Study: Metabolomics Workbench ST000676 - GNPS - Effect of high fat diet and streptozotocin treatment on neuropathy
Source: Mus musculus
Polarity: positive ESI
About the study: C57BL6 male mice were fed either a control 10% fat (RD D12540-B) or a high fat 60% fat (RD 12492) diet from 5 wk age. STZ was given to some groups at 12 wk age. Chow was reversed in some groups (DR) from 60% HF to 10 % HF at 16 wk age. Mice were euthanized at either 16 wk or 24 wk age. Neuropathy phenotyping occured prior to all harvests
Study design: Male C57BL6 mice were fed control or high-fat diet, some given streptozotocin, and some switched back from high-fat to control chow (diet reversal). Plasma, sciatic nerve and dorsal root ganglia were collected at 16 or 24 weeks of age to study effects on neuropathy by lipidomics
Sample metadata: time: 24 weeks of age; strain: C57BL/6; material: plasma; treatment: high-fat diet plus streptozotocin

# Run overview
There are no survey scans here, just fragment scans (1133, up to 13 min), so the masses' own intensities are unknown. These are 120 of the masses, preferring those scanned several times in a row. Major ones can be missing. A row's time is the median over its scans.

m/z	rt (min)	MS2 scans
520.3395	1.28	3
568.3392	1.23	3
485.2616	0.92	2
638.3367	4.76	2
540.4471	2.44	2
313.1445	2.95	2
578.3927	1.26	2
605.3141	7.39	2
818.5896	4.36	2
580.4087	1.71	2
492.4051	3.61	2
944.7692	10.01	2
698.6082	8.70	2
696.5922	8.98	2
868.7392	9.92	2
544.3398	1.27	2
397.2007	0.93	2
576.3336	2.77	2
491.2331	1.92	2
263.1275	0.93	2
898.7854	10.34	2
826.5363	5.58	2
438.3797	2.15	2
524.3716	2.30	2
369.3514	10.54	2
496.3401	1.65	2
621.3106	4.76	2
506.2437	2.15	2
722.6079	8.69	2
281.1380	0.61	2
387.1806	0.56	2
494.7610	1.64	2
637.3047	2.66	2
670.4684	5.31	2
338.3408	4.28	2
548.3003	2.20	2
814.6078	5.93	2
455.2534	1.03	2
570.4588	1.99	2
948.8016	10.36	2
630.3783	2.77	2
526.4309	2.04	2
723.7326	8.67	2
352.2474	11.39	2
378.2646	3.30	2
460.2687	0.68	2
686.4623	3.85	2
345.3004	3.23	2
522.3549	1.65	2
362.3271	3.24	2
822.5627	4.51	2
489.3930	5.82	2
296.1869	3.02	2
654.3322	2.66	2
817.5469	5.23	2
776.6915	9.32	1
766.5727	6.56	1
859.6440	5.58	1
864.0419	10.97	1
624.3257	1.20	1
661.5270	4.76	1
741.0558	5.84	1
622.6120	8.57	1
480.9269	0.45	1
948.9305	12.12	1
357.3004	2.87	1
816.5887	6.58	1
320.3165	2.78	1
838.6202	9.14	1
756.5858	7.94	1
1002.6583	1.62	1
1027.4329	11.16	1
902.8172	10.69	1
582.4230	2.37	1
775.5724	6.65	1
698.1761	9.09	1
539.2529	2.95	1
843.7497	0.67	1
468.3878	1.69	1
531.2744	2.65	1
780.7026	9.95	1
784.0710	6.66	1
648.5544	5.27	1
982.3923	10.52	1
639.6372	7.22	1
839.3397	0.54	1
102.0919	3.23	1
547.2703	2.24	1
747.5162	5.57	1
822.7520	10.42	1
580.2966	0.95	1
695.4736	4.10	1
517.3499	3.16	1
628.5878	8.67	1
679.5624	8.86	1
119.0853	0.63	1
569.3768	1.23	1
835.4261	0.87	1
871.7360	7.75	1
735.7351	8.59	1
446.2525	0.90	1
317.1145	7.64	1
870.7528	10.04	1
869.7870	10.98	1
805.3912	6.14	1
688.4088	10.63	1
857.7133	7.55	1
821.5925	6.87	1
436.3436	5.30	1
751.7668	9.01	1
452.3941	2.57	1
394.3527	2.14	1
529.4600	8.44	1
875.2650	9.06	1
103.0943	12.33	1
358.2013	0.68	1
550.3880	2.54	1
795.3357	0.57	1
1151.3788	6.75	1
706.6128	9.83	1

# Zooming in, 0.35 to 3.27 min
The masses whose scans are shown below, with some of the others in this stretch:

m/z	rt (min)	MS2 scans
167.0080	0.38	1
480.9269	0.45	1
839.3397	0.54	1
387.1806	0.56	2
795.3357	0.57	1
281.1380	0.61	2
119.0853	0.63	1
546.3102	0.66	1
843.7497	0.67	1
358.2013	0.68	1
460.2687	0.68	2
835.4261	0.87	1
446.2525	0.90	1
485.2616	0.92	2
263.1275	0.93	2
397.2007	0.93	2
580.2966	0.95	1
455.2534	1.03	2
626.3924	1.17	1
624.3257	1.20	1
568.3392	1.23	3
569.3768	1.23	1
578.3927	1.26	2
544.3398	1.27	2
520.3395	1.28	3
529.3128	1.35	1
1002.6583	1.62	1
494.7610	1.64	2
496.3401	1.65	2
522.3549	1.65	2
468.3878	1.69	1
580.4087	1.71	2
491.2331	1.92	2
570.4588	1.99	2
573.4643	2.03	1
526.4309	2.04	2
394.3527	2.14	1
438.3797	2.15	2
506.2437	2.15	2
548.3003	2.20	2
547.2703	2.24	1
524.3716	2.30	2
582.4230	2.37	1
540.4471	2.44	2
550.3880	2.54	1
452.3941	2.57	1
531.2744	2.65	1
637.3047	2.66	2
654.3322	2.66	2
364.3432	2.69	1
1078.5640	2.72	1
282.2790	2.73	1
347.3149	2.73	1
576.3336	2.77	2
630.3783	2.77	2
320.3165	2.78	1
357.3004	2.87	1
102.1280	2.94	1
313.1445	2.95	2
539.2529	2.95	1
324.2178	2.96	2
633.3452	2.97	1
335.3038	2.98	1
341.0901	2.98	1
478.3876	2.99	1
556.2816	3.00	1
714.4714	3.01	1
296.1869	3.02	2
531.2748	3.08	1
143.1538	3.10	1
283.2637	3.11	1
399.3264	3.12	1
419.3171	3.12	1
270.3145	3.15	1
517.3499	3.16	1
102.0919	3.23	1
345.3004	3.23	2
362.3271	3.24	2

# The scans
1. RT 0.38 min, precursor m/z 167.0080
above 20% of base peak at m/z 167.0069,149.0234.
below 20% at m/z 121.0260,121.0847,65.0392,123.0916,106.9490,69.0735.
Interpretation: No confident formula. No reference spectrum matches.

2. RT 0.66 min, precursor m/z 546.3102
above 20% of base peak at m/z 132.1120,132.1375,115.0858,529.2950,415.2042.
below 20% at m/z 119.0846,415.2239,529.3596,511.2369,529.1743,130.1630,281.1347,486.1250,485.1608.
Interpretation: Low-mass fragments fit 132.1375 C7H18NO+, 132.1120 C5H14N3O+, 115.0858 C5H11N2O+. No confident formula. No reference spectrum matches.

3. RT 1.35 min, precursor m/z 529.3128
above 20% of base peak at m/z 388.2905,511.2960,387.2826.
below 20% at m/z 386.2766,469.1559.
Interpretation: Tentative composition C27H47NO7P+. The selected precursor is its M+1 isotope peak. Confidence 0.68.

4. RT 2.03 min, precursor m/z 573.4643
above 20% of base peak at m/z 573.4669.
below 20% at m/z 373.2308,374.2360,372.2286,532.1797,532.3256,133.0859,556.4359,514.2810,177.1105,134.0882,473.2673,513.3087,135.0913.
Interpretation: Neutral losses: NH3 to 556.4359. Low-mass fragments fit 135.0913 C8H11N2+. No confident formula. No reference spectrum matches.

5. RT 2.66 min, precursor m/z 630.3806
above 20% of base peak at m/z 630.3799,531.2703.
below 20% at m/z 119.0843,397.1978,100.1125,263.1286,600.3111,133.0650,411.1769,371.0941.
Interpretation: Low-mass fragments fit 100.1125 C6H14N+. Ranked ion formulas (unconfirmed): C39H52NO6+ 0.19. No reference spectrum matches.

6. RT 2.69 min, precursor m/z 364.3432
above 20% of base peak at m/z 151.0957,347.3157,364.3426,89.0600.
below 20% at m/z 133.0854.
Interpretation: [M+NH4]+ of C20H42O4; probably 2-[2-(2-tetradecoxyethoxy)ethoxy]ethanol, CCCCCCCCCCCCCCOCCOCCOCCO or a near isomer. Confidence 0.72. Likely class: Organooxygen compounds.
Annotated peaks: 151.0957 C6H15O4+; 347.3157 C20H43O4+ loss of NH3; 364.3426 precursor

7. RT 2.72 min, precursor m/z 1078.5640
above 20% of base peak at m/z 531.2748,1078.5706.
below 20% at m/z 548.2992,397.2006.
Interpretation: Tentative composition C66H80NO12+. This ion alone may not settle the call. Much of the strong signal is not assigned to this ion.

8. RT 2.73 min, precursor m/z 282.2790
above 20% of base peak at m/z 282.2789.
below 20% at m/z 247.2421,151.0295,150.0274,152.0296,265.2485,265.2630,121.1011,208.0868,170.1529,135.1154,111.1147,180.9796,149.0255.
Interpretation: Tentative composition C18H36NO+.

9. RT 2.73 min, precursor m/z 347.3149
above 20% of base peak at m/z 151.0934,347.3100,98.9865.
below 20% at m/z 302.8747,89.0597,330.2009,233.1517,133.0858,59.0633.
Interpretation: Appears at about the same time as scan 6, and together they fit one molecule, C20H42O4, as [M+NH4]+ there and [M+H]+ here. So this ion is probably C20H43O4+.

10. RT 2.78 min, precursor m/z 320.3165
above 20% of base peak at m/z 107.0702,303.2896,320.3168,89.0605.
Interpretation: Tentatively 2-(2-tetradecoxyethoxy)ethanol, CCCCCCCCCCCCCCOCCOCCO or a related isomer (C18H38O3, [M+NH4]+). Confidence 0.62.
Annotated peaks: 107.0702 C4H11O3+; 303.2896 C18H39O3+ loss of NH3; 320.3168 precursor

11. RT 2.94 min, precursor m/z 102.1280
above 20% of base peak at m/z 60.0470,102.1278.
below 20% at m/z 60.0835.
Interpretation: Tentative composition C6H16N+.

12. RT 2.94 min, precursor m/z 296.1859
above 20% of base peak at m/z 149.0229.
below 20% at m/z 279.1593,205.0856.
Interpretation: Tentatively Dibutyl phthalate, CCCCOC(=O)c1ccccc1C(=O)OCCCC or a related isomer (C16H22O4, [M+NH4]+). Confidence 0.53. Likely class: Benzene and substituted derivatives.
Annotated peaks: 149.0229 C8H5O3+; 279.1593 C16H23O4+ loss of NH3

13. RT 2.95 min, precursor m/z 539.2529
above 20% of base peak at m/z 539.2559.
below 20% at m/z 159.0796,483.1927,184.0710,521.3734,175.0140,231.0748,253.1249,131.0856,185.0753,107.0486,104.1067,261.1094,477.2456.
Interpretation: Low-mass fragments fit 131.0856 C10H11+, 104.1067 C5H14NO+. No confident formula. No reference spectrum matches.

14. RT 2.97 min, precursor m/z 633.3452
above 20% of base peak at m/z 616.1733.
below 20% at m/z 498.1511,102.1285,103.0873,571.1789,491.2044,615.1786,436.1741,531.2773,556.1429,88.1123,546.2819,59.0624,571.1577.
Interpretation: Low-mass fragments fit 103.0873 C4H11N2O+, 102.1285 C6H16N+, 88.1123 C5H14N+. No confident formula. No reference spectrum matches.

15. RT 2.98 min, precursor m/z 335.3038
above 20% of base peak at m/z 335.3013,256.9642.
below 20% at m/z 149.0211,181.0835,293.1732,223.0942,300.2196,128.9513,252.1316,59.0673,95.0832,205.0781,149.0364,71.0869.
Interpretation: Tentative composition C19H40N2NaO+. This ion alone may not settle the call.

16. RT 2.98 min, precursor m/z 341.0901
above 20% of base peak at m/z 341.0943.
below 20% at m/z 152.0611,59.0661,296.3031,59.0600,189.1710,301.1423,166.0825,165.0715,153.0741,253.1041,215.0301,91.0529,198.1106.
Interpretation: Low-mass fragments fit 59.0600 C2H7N2+. No confident formula. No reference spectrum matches.

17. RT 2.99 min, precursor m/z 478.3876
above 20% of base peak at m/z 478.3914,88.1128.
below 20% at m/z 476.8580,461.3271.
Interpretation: Tentative composition C29H52NO4+. Confidence 0.66. Likely class: Steroids and steroid derivatives.
Annotated peaks: 88.1128 C5H14N+; 478.3914 precursor

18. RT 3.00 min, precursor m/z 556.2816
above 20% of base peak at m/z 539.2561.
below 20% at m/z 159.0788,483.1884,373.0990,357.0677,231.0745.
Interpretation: Neutral losses: NH3 to 539.2561. Ranked ion formulas (unconfirmed): C30H42N3O5S+ 0.17. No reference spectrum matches.

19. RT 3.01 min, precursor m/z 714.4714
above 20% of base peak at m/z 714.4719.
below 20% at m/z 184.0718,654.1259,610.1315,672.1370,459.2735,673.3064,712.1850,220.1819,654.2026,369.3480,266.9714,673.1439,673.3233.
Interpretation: Likely the lipid PS 32:2 (C38H70NO10P, [M+H-H2O]+).

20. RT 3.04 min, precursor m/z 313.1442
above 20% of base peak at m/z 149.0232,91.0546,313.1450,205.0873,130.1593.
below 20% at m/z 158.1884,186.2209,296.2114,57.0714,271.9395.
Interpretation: [M+H]+ of C19H20O4; probably Benzyl butyl phthalate, CCCCOC(=O)c1ccccc1C(=O)OCc1ccccc1 or a near isomer. A better scan would help confirm this. Confidence 0.71.
Annotated peaks: 91.0546 C7H7+; 149.0232 C8H5O3+; 313.1450 precursor

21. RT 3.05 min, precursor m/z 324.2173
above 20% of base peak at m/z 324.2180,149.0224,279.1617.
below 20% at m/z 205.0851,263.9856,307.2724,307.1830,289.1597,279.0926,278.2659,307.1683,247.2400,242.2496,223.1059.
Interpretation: Ion formula C18H30NO4+; adduct and structure open. A better scan would help confirm this.

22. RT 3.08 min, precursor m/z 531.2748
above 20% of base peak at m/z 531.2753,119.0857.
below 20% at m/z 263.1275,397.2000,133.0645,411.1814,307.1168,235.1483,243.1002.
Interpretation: Tentative composition C33H39O6+. This ion alone may not settle the call. Confidence 0.70.
Annotated peaks: 119.0857 C9H11+; 133.0645 C9H9O+; 235.1483 C18H19+; 243.1002 C15H15O3+; 263.1275 C15H19O4+; 307.1168 C16H19O6+; 397.2000 C24H29O5+; 411.1814 C24H27O6+; 531.2753 precursor

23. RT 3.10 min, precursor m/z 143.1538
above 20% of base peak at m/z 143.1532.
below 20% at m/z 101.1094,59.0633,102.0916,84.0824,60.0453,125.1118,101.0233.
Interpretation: Tentative composition C8H19N2+. A better scan would help confirm this.

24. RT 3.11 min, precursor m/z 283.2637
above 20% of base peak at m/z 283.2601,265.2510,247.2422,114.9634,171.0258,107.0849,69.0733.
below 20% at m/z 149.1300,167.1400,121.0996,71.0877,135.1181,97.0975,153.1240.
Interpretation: Neutral losses: 2 H2O to 247.2422. No confident formula. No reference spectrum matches.

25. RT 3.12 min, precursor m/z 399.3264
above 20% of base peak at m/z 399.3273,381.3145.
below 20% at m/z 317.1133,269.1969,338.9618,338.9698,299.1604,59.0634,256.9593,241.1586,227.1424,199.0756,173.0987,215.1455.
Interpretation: Ion formula C27H43O2+; adduct and structure open. Confidence 0.97. Likely class: Steroids and steroid derivatives.
Chance of each structure: Calcitriol, C=C1C(=CC=C2CCCC3(C)C2CCC3C(C)CCCC(C)(C)O)CC(O)CC1O as [M+H-H2O]+ (0.27); CC(C)CCCC(C)C1CCC2C3C=CC4=CC(=O)CC(O)C4(C)C3CCC12C as [M+H]+ (0.16); CC(C)CCCC(C)C1CCC2C3=CC=C4CC(O)C5OC5C4(C)C3CCC21C as [M+H]+ (0.11); none of these (0.46)
Annotated peaks: 227.1424 C16H19O+; 241.1586 C17H21O+; 381.3145 C27H41O+ loss of H2O; 399.3273 precursor

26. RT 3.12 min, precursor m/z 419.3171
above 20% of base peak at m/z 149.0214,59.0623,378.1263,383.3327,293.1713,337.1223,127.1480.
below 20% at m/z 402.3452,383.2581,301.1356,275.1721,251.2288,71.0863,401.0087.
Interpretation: Tentative composition C26H43O4+.

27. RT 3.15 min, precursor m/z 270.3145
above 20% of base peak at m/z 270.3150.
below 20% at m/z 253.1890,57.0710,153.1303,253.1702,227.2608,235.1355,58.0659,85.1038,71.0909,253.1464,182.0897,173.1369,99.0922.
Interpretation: Tentative composition C18H40N+.

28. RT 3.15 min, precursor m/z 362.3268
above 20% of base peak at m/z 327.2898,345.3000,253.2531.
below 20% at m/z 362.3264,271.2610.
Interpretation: Likely the lipid MG 17:0 (C20H40O4, [M+NH4]+). Confidence 0.83.
Annotated peaks: 253.2531 C17H33O+; 271.2610 C17H35O2+ loss of C3H9NO2; 327.2898 C20H39O3+ loss of H2O + NH3; 345.3000 C20H41O4+ loss of NH3; 362.3264 precursor

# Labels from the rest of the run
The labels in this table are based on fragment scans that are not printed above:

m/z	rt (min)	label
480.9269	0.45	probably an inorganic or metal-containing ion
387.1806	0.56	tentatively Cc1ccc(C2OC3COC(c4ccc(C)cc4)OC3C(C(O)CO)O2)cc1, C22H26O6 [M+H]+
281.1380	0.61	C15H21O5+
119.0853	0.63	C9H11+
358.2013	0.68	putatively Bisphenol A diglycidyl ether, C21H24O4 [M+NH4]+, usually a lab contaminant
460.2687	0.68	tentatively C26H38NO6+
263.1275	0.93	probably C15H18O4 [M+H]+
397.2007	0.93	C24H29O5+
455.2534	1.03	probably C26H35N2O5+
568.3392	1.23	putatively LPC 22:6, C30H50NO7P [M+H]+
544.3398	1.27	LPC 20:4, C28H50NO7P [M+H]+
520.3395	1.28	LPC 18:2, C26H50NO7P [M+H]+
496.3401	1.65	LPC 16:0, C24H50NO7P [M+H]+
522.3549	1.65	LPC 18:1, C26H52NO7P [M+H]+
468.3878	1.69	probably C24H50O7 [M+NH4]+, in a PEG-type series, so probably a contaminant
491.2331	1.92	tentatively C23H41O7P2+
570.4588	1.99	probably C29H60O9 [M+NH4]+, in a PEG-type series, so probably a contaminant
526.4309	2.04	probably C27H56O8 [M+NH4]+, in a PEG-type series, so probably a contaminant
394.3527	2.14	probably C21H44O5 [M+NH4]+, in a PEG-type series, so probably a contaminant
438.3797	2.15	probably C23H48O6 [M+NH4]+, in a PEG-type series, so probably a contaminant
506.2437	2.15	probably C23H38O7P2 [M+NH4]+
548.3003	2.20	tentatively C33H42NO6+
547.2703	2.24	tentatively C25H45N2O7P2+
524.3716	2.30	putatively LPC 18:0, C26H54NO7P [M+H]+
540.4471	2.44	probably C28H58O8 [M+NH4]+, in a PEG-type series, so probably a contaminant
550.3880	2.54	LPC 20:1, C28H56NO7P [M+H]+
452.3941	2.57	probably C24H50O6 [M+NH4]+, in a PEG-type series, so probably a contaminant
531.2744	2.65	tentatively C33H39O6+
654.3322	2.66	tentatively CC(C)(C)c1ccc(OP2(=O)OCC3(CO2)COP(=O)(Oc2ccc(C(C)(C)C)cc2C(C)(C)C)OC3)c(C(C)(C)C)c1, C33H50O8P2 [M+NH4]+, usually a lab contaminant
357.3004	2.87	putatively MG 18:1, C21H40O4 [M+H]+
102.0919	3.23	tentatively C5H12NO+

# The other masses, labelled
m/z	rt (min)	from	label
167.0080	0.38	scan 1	unknown
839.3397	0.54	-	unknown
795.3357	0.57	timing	probably [2M+Na]+ of the molecule that gives 387.1806 (C22H26O6)
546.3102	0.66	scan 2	unknown
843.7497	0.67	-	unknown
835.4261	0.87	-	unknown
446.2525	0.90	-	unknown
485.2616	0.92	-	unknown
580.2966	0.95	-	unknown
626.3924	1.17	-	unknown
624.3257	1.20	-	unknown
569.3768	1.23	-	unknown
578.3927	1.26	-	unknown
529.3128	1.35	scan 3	perhaps an isotope peak of C27H47NO7P+
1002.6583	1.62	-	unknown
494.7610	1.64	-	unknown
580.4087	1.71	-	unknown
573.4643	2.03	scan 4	unknown
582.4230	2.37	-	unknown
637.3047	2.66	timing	probably [M+H]+ of the molecule that gives 654.3322 (C33H50O8P2), usually a lab contaminant
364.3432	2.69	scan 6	likely 2-[2-(2-tetradecoxyethoxy)ethoxy]ethanol or an isomer, C20H42O4 [M+NH4]+, usually a lab contaminant
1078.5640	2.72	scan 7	tentatively C66H80NO12+ (the spectrum may be mixed)
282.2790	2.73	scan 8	tentatively C18H36NO+
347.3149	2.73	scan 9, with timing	probably [M+H]+ of the molecule that gives 364.3432 (likely 2-[2-(2-tetradecoxyethoxy)ethoxy]ethanol or an isomer), usually a lab contaminant
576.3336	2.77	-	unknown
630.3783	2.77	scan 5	unknown
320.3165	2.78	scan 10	tentatively 2-(2-tetradecoxyethoxy)ethanol or an isomer, C18H38O3 [M+NH4]+, usually a lab contaminant
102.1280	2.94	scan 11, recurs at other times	tentatively C6H16N+ (perhaps background, or a peak's tail)
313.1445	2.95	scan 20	likely Benzyl butyl phthalate or an isomer, C19H20O4 [M+H]+, usually a lab contaminant
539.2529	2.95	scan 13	unknown
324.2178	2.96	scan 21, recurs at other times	probably C18H30NO4+ (perhaps background, or a peak's tail)
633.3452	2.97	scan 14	unknown
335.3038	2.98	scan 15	tentatively C19H40N2NaO+
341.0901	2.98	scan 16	unknown
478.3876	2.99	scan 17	tentatively C29H52NO4+
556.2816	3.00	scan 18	unknown
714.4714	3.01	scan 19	likely PS 32:2, C38H70NO10P [M+H-H2O]+
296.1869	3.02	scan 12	tentatively Dibutyl phthalate or an isomer, C16H22O4 [M+NH4]+, usually a lab contaminant
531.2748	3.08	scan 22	tentatively C33H39O6+
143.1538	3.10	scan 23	tentatively C8H19N2+
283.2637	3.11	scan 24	unknown
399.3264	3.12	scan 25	C27H43O2+
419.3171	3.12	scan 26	tentatively C26H43O4+
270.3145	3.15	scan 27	tentatively C18H40N+
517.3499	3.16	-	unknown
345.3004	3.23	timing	probably [M+H]+ of the molecule that gives 362.3271 (likely MG 17:0)
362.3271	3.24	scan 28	likely MG 17:0, C20H40O4 [M+NH4]+

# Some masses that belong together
- At 0.56 min, 2 masses probably come from one molecule, tentatively Cc1ccc(C2OC3COC(c4ccc(C)cc4)OC3C(C(O)CO)O2)cc1 (C22H26O6): 387.1806 [M+H]+ and 795.3357 [2M+Na]+.
- At 2.66 min, 2 masses probably come from one molecule, tentatively CC(C)(C)c1ccc(OP2(=O)OCC3(CO2)COP(=O)(Oc2ccc(C(C)(C)C)cc2C(C)(C)C)OC3)c(C(C)(C)C)c1 (C33H50O8P2), usually a lab contaminant: 654.3322 [M+NH4]+ and 637.3047 [M+H]+.
- At 2.69 min, 2 masses probably come from one molecule, likely 2-[2-(2-tetradecoxyethoxy)ethoxy]ethanol or an isomer (C20H42O4), usually a lab contaminant: 364.3432 [M+NH4]+ and 347.3149 [M+H]+.
- At 3.24 min, 2 masses probably come from one molecule, likely MG 17:0 (C20H40O4): 362.3271 [M+NH4]+ and 345.3004 [M+H]+.